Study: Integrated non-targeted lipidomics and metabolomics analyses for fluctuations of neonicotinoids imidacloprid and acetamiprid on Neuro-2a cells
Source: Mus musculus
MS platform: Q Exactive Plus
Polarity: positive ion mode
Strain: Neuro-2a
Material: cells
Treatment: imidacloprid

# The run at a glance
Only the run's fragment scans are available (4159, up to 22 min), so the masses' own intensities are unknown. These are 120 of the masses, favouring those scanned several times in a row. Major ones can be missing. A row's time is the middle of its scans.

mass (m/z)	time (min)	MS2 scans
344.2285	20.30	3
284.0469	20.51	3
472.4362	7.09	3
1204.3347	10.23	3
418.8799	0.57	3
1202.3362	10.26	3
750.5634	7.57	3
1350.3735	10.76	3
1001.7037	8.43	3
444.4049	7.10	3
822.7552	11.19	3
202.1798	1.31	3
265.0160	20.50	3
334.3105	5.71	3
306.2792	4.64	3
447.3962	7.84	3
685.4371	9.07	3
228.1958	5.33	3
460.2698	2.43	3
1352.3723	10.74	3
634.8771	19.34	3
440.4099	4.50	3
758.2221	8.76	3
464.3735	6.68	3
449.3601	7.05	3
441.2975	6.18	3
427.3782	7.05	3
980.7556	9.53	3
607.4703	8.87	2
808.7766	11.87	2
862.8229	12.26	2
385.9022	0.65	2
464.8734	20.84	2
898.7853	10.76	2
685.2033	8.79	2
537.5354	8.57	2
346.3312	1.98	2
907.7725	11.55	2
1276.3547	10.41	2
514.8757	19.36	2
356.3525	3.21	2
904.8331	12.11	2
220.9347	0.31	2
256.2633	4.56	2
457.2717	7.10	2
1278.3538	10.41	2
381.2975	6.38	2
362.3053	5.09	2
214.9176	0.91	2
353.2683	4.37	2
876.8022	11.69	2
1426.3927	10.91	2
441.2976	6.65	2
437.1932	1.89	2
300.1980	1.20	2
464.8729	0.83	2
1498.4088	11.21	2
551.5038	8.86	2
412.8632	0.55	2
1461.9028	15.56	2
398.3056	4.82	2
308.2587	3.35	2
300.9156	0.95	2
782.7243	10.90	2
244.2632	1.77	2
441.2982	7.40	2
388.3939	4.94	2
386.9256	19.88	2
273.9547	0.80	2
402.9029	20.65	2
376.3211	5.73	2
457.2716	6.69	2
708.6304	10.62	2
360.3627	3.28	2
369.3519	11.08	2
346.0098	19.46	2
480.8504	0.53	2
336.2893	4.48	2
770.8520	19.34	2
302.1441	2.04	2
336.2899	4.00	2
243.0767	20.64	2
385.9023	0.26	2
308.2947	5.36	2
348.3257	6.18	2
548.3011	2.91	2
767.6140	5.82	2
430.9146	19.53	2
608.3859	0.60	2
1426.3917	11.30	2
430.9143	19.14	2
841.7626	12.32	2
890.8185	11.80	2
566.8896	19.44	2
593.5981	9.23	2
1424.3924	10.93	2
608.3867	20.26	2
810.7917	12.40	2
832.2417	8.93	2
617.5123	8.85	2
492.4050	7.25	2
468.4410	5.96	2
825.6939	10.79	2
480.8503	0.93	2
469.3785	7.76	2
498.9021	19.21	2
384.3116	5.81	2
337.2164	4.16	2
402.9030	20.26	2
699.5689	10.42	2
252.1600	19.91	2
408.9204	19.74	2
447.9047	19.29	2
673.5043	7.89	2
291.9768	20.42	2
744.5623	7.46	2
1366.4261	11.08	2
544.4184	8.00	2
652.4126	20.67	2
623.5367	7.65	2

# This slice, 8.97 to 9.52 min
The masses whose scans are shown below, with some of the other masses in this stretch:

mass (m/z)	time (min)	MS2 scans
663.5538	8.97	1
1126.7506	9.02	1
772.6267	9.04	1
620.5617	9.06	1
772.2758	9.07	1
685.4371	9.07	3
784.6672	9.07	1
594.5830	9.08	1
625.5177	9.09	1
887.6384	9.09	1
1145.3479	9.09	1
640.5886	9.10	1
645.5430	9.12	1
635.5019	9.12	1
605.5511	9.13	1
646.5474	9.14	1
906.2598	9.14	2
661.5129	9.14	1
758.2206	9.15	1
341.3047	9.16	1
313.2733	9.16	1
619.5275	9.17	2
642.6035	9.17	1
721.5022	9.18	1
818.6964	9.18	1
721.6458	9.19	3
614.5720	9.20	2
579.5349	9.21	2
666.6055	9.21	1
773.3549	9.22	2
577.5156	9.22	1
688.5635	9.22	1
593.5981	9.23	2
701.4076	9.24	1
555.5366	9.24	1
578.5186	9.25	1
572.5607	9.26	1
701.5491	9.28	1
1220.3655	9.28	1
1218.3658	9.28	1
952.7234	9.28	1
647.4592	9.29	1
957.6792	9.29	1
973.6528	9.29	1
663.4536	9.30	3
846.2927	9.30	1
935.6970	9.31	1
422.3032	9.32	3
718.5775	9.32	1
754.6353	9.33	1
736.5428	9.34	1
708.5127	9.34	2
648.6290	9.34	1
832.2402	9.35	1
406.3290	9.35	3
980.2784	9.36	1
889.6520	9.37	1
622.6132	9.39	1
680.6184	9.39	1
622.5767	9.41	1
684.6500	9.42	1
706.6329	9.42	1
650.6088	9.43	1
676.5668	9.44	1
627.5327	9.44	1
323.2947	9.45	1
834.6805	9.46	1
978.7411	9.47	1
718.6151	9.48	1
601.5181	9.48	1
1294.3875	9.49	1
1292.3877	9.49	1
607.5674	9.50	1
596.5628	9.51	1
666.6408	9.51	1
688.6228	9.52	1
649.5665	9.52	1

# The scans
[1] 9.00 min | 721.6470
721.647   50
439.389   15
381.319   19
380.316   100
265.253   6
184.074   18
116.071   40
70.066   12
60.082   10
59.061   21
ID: Fragments with one fitting formula: 116.071 C5H10NO2+, 70.066 C4H8N+, 60.082 C3H10N+, 59.061 C2H7N2+. Ranked ion formulas (unconfirmed): C44H85N2O5+, score 0.14.

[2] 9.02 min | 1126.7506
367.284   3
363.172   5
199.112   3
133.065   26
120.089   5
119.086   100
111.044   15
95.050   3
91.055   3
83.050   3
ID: Fragments with one fitting formula: 119.086 C9H11+, 111.044 C6H7O2+.

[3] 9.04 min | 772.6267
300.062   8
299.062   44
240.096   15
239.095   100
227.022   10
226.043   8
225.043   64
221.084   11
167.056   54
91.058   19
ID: Likely siloxane background ion.

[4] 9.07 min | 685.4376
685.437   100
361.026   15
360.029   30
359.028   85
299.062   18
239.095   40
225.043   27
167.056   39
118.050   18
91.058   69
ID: Likely siloxane background ion.

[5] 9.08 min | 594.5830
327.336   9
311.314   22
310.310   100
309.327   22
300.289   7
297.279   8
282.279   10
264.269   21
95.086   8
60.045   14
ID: Fragments with one fitting formula: 95.086 C7H11+, 60.045 C2H6NO+.

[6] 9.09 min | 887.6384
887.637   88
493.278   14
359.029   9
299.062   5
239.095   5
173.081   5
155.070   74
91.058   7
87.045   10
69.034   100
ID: Fragments with one fitting formula: 87.045 C4H7O2+, 69.034 C4H5O+.

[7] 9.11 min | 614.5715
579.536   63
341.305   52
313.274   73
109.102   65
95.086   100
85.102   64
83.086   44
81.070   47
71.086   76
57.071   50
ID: [M+NH4]+ of DG 16:0_18:0, C37H72O5 (rule-based lipid annotation). Branching and the place of the chain on the backbone are not determined.
Peak assignments:
  57.071: C4H9+
  71.086: C5H11+
  81.070: C6H9+
  83.086: C6H11+
  85.102: C6H13+
  95.086: C7H11+
  109.102: C8H13+
  313.274: C19H37O3+
  579.536: C37H71O4+

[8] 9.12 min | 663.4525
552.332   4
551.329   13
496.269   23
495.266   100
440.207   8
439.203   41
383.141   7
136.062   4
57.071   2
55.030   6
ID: [M+H]+ of C42H63O4P, probably Tris(2,4-di-tert-butylphenyl)phosphate, CC(C)(C)c1ccc(OP(=O)(Oc2ccc(C(C)(C)C)cc2C(C)(C)C)Oc2ccc(C(C)(C)C)cc2C(C)(C)C)c(C(C)(C)C)c1. Class: Organic phosphoric acids and derivatives.
Peak assignments:
  383.141: C22H24O4P+
  439.203: C26H32O4P+
  495.266: C30H40O4P+
  551.329: C34H48O4P+
Possible structures for C42H63O4P [M+H]+ (probability):
  Tris(2,4-di-tert-butylphenyl)phosphate, CC(C)(C)c1ccc(OP(=O)(Oc2ccc(C(C)(C)C)cc2C(C)(C)C)Oc2ccc(C(C)(C)C)cc2C(C)(C)C)c(C(C)(C)C)c1, p=82%
  not listed, p=18%

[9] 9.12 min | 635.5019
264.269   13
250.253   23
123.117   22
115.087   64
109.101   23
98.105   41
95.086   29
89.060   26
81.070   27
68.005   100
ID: Elutes with scan 7, and together they fit one molecule, C37H72O5, as [M+NH4]+ there and [M+K]+ here. The ion is then C37H72KO5+.

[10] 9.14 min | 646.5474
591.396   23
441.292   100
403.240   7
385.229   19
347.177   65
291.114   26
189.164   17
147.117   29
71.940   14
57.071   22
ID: Fragments with one fitting formula: 147.117 C11H15+, 57.071 C4H9+.

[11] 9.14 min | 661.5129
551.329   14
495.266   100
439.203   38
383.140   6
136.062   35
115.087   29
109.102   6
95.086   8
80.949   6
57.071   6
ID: Ion formula probably C39H74KO5+. This ion alone may not settle the call. Much of the strong signal is not assigned to this ion.

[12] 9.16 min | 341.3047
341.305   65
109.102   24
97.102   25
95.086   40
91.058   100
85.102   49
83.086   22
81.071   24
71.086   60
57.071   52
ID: Composition C21H41O3+; not identified further. Class: Glycerolipids. Possibly formed in the source.
Peak assignments:
  57.071: C4H9+
  71.086: C5H11+
  81.071: C6H9+
  83.086: C6H11+
  85.102: C6H13+
  95.086: C7H11+
  97.102: C7H13+
  109.102: C8H13+
  341.305: C21H41O3+ (precursor)

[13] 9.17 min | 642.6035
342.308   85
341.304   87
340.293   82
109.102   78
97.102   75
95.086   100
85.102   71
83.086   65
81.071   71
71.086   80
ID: Composition C39H80NO5+; not identified further. Class: Glycerolipids.
Peak assignments:
  71.086: C5H11+
  81.071: C6H9+
  83.086: C6H11+
  85.102: C6H13+
  95.086: C7H11+
  97.102: C7H13+
  109.102: C8H13+

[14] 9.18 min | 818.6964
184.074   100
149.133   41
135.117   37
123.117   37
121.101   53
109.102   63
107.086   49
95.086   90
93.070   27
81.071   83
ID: Level 3: PC O-39:0 | C47H96NO7P | [M+H]+.
Peak assignments:
  81.071: C6H9+
  93.070: C7H9+
  95.086: C7H11+
  107.086: C8H11+
  109.102: C8H13+
  121.101: C9H13+
  135.117: C10H15+
  149.133: C11H17+
  184.074: C5H15NO4P+

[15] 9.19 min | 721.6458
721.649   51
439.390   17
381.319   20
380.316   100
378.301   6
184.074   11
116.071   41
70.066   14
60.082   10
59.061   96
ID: Ranked ion formulas (unconfirmed): C44H85N2O5+, score 0.75. Under C44H85N2O5+: fragment formulas: 439.390 C26H51N2O3+, 380.316 C23H42NO3+, 378.301 C23H40NO3+, 116.071 C5H10NO2+, 70.066 C4H8N+, 60.082 C3H10N+, 59.061 C2H7N2+.

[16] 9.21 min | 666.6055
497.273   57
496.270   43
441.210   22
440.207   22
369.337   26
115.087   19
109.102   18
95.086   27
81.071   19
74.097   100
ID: Composition C41H80NO5+; not identified further. Class: Glycerolipids.
Peak assignments:
  81.071: C6H9+
  95.086: C7H11+
  109.102: C8H13+
  369.337: C23H45O3+

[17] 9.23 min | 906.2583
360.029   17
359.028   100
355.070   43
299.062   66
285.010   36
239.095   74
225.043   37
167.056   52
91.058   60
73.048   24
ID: Likely siloxane background ion.

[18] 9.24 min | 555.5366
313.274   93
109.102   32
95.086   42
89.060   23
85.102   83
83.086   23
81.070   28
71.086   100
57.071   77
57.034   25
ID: Ion formula probably C35H71O4+. This ion alone may not settle the call.
Peak assignments:
  57.034: C3H5O+
  57.071: C4H9+
  71.086: C5H11+
  81.070: C6H9+
  83.086: C6H11+
  85.102: C6H13+
  95.086: C7H11+
  109.102: C8H13+
  313.274: C19H37O3+

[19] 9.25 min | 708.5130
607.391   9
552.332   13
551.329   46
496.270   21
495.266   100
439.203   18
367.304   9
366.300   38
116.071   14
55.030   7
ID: Fragments with one fitting formula: 116.071 C5H10NO2+, 55.030 C2H3N2+.

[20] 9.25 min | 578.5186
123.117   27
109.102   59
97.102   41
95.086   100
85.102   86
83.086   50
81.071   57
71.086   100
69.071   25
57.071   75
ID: Ion formula probably C35H70NaO4+. The selected precursor is its M+1 isotope peak.

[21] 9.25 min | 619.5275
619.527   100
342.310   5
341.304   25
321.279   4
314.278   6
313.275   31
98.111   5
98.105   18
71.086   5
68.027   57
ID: Comes out with scan 7, and together they fit one molecule, C37H72O5, as [M+NH4]+ there and [M+Na]+ here. The ion is then C37H72NaO5+.

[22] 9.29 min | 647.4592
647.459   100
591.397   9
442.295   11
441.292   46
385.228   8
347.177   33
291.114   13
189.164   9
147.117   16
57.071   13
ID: [M+H]+ of C42H63O3P; best candidate, uncertain: Irgafos 168, CC(C)(C)c1ccc(OP(Oc2ccc(C(C)(C)C)cc2C(C)(C)C)Oc2ccc(C(C)(C)C)cc2C(C)(C)C)c(C(C)(C)C)c1. Class: Benzene and substituted derivatives.
Peak assignments:
  57.071: C4H9+
  147.117: C11H15+
  189.164: C14H21+
  291.114: C16H20O3P+
  347.177: C20H28O3P+
  591.397: C38H56O3P+
  647.459: C42H64O3P+ (precursor)
Possible structures for C42H63O3P [M+H]+ (probability):
  Irgafos 168, CC(C)(C)c1ccc(OP(Oc2ccc(C(C)(C)C)cc2C(C)(C)C)Oc2ccc(C(C)(C)C)cc2C(C)(C)C)c(C(C)(C)C)c1, p=60%
  tris(3,5-ditert-butylphenyl) phosphite, CC(C)(C)c1cc(OP(Oc2cc(C(C)(C)C)cc(C(C)(C)C)c2)Oc2cc(C(C)(C)C)cc(C(C)(C)C)c2)cc(C(C)(C)C)c1, p=7%
  not listed, p=33%

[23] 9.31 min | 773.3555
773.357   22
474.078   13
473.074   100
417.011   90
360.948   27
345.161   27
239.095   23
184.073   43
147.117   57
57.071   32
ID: Fragments with one fitting formula: 147.117 C11H15+, 57.071 C4H9+.

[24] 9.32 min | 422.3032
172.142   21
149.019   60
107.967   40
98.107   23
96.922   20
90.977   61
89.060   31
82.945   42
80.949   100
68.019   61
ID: Ion formula probably C23H45KNO3+. This ion alone may not settle the call. Much of the strong signal is not assigned to this ion.

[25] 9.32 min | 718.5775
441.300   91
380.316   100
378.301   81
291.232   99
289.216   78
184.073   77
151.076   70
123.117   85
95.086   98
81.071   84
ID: Level 3: PC O-32:1 | C40H80NO7P | [M+H]+.
Peak assignments:
  81.071: C6H9+
  95.086: C7H11+
  151.076: C9H11O2+
  184.073: C5H15NO4P+
  289.216: C19H29O2+
  291.232: C19H31O2+
  378.301: C23H40NO3+
  380.316: C23H42NO3+
  441.300: C21H46O7P+

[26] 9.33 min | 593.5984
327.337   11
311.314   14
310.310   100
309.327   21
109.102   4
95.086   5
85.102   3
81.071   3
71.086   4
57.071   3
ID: Likely CCCCCCCCCCCCCCCCCC(=O)NCCNC(=O)CCCCCCCCCCCCCCCCC or a close isomer (C38H76N2O2, [M+H]+). Class: Fatty Acyls.
Peak assignments:
  71.086: C5H11+
  95.086: C7H11+
  309.327: C20H41N2+
  310.310: C20H40NO+
  327.337: C20H43N2O+

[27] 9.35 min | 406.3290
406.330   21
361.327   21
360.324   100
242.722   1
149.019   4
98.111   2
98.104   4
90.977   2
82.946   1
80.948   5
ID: C23H45NNaO3+; most likely C23H45NO3 as [M+Na]+. No structure assigned. This ion alone may not settle the call.
Peak assignments:
  360.324: C22H43NNaO+
  406.330: C23H45NNaO3+ (precursor)

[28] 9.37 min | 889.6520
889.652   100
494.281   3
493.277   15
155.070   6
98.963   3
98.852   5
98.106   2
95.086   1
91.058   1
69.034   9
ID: Fragments with one fitting formula: 95.086 C7H11+, 69.034 C4H5O+.

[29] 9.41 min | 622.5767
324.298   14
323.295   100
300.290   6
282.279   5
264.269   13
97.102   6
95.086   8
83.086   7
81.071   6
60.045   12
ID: Tentatively 2-[(Z)-octadec-6-enoyl]oxypropyl (Z)-octadec-6-enoate, CCCCCCCCCCCC=CCCCCC(=O)OCC(C)OC(=O)CCCCC=CCCCCCCCCCCC or a related isomer (C39H72O4, [M+NH4]+).
Peak assignments:
  81.071: C6H9+
  83.086: C6H11+
  95.086: C7H11+
  97.102: C7H13+
  264.269: C18H34N+
  282.279: C18H36NO+
  300.290: C18H38NO2+
  323.295: C21H39O2+

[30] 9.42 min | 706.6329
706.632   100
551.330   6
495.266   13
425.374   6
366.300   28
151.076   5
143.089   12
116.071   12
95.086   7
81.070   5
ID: Likely the lipid Cer 42:0;O4 (C42H85NO5, [M+Na]+). This ion alone may not settle the call.
Peak assignments:
  81.070: C6H9+
  95.086: C7H11+
  116.071: C5H10NO2+
  151.076: C9H11O2+
  706.632: C42H85NNaO5+ (precursor)

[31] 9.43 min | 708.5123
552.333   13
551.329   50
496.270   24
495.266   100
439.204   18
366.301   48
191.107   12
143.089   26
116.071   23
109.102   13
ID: Fragments with one fitting formula: 116.071 C5H10NO2+, 109.102 C8H13+.

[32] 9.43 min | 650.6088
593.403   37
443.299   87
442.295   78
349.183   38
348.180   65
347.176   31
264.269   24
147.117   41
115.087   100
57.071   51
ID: Fragments with one fitting formula: 147.117 C11H15+, 115.087 C5H11N2O+, 57.071 C4H9+.

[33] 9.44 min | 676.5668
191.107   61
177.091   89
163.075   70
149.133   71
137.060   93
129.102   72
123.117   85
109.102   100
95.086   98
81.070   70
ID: Fragments with one fitting formula: 149.133 C11H17+, 109.102 C8H13+, 95.086 C7H11+, 81.070 C6H9+. Ranked ion formulas (unconfirmed): C37H78N3O5S+, score 0.10.

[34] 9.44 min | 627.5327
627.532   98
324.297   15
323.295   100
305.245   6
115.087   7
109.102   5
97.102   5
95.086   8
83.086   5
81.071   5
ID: Comes out with scan 29, and the two masses fit one molecule, C39H72O4, as [M+NH4]+ there and [M+Na]+ here. The ion is then C39H72NaO4+.
Peak assignments:
  81.071: C6H9+
  83.086: C6H11+
  95.086: C7H11+
  97.102: C7H13+
  109.102: C8H13+
  305.245: C18H34NaO2+
  627.532: C39H72NaO4+ (precursor)

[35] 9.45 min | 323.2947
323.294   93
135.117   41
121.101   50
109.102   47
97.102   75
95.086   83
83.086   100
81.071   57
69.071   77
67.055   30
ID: Composition C21H39O2+; not identified further. Possibly formed in the source.
Peak assignments:
  67.055: C5H7+
  69.071: C5H9+
  81.071: C6H9+
  83.086: C6H11+
  95.086: C7H11+
  97.102: C7H13+
  109.102: C8H13+
  121.101: C9H13+
  135.117: C10H15+
  323.294: C21H39O2+ (precursor)

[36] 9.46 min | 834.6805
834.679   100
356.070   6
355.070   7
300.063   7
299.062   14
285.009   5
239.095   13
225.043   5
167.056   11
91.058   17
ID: Composition C48H93NNaO8+; not identified further. This ion alone may not settle the call.

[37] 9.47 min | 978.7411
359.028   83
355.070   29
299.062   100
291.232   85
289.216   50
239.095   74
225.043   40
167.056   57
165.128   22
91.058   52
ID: Likely siloxane background ion.

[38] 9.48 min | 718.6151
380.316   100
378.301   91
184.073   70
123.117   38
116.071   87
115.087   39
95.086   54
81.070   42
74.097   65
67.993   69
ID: Fragments with one fitting formula: 116.071 C5H10NO2+, 115.087 C5H11N2O+, 95.086 C7H11+, 81.070 C6H9+, 74.097 C4H12N+.

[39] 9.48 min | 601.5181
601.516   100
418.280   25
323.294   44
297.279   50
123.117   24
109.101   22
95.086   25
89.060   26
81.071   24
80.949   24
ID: Ion formula probably C37H70NaO4+.
Peak assignments:
  81.071: C6H9+
  95.086: C7H11+
  109.101: C8H13+
  297.279: C19H37O2+
  601.516: C37H70NaO4+ (precursor)
Possible structures for C37H70O4 [M+Na]+ (probability):
  [(2S)-2-hexadecanoyloxypropyl] (E)-octadec-9-enoate, CCCCCCCCC=CCCCCCCCC(=O)OCC(C)OC(=O)CCCCCCCCCCCCCCC, p=10%
  3-hexadecanoyloxypropyl (Z)-octadec-9-enoate, CCCCCCCCC=CCCCCCCCC(=O)OCCCOC(=O)CCCCCCCCCCCCCCC, p=6%
  1-hexadecanoyloxypropan-2-yl (Z)-octadec-9-enoate, CCCCCCCCC=CCCCCCCCC(=O)OC(C)COC(=O)CCCCCCCCCCCCCCC, p=5%
  not listed, p=79%

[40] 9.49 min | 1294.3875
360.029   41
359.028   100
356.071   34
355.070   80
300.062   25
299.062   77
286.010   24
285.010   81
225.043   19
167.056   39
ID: Likely siloxane background ion.

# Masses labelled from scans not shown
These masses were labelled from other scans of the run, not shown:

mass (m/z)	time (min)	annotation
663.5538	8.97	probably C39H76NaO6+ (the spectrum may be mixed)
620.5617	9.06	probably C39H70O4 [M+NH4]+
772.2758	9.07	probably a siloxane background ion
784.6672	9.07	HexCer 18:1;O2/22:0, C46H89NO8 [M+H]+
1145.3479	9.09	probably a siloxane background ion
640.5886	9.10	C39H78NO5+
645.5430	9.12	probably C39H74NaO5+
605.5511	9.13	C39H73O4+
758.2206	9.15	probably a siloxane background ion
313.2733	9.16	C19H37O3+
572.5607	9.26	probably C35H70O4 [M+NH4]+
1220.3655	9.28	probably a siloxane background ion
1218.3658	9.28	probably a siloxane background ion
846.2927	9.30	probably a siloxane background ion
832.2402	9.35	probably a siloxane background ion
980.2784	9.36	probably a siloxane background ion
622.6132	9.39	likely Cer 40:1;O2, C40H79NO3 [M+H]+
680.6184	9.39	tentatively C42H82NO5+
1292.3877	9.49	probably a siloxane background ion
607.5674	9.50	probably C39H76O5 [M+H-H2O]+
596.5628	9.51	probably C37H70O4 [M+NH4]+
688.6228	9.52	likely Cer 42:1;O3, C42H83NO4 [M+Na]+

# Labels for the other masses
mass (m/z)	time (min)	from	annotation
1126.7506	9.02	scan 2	no label
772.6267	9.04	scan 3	probably a siloxane background ion
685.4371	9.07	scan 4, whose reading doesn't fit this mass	no label
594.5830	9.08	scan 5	no label
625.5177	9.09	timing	probably [M+Na]+ of the molecule that gives 620.5617 (C39H70O4)
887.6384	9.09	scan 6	no label
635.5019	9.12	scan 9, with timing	probably [M+K]+ of the molecule that gives 614.5720 (DG 16:0_18:0)
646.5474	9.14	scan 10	no label
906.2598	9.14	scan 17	probably a siloxane background ion
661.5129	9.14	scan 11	tentatively C39H74KO5+ (the spectrum may be mixed)
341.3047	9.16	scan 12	C21H41O3+
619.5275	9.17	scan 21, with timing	probably [M+Na]+ of the molecule that gives 614.5720 (DG 16:0_18:0)
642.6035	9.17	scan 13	C39H80NO5+
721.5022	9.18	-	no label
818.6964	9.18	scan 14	PC O-39:0, C47H96NO7P [M+H]+
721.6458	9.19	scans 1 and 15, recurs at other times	no label (perhaps background, or a peak's tail)
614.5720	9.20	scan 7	DG 16:0_18:0, C37H72O5 [M+NH4]+
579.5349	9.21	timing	probably [M+H-H2O]+ of the molecule that gives 614.5720 (DG 16:0_18:0)
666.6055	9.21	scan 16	C41H80NO5+
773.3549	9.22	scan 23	no label
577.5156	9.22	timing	probably [M+Na]+ of the molecule that gives 572.5607 (C35H70O4)
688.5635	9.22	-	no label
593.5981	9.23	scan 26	likely CCCCCCCCCCCCCCCCCC(=O)NCCNC(=O)CCCCCCCCCCCCCCCCC or an isomer, C38H76N2O2 [M+H]+, usually a lab contaminant
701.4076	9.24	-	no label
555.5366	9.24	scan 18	tentatively C35H71O4+
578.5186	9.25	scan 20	perhaps an isotope peak of C35H70NaO4+
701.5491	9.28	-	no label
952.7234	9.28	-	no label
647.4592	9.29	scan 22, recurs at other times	tentatively Irgafos 168, C42H63O3P [M+H]+, usually a lab contaminant (perhaps background, or a peak's tail)
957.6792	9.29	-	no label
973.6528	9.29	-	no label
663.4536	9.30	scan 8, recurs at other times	likely Tris(2,4-di-tert-butylphenyl)phosphate, C42H63O4P [M+H]+, usually a lab contaminant (perhaps background, or a peak's tail)
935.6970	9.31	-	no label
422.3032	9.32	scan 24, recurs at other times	tentatively C23H45KNO3+ (the spectrum may be mixed) (perhaps background, or a peak's tail)
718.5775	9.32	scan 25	PC O-32:1, C40H80NO7P [M+H]+
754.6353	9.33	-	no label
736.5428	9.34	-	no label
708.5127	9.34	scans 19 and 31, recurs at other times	no label (perhaps background, or a peak's tail)
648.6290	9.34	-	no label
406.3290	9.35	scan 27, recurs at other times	probably C23H45NO3 [M+Na]+ (perhaps background, or a peak's tail)
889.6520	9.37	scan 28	no label
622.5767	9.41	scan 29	tentatively 2-[(Z)-octadec-6-enoyl]oxypropyl (Z)-octadec-6-enoate or an isomer, C39H72O4 [M+NH4]+
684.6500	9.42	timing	probably [M+H]+ of the molecule that gives 706.6329 (likely Cer 42:0;O4)
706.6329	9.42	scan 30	likely Cer 42:0;O4, C42H85NO5 [M+Na]+
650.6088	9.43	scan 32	no label
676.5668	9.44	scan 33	no label
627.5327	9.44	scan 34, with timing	probably [M+Na]+ of the molecule that gives 622.5767 (C39H72O4)
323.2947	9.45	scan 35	C21H39O2+
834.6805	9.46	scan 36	probably C48H93NNaO8+
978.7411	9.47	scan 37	probably a siloxane background ion
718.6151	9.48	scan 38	no label
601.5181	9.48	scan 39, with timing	probably [M+Na]+ of the molecule that gives 596.5628 (C37H70O4)
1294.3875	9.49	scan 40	probably a siloxane background ion
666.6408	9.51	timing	probably [M+H]+ of the molecule that gives 688.6228 (likely Cer 42:1;O3)
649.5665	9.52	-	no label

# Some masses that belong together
- At 9.06 min, 2 masses probably come from one molecule, C39H70O4: 620.5617 [M+NH4]+ and 625.5177 [M+Na]+.
- At 9.20 min, 4 masses probably come from one molecule, DG 16:0_18:0 (C37H72O5): 614.5720 [M+NH4]+, 619.5275 [M+Na]+, 635.5019 [M+K]+ and 579.5349 [M+H-H2O]+.
- At 9.26 min, 2 masses probably come from one molecule, C35H70O4: 572.5607 [M+NH4]+ and 577.5156 [M+Na]+.
- At 9.41 min, 2 masses probably come from one molecule, tentatively 2-[(Z)-octadec-6-enoyl]oxypropyl (Z)-octadec-6-enoate or an isomer (C39H72O4): 622.5767 [M+NH4]+ and 627.5327 [M+Na]+.
- At 9.42 min, 2 masses probably come from one molecule, likely Cer 42:0;O4 (C42H85NO5): 706.6329 [M+Na]+ and 684.6500 [M+H]+.
- At 9.51 min, 2 masses probably come from one molecule, C37H70O4: 596.5628 [M+NH4]+ and 601.5181 [M+Na]+.
- At 9.52 min, 2 masses probably come from one molecule, likely Cer 42:1;O3 (C42H83NO4): 688.6228 [M+Na]+ and 666.6408 [M+H]+.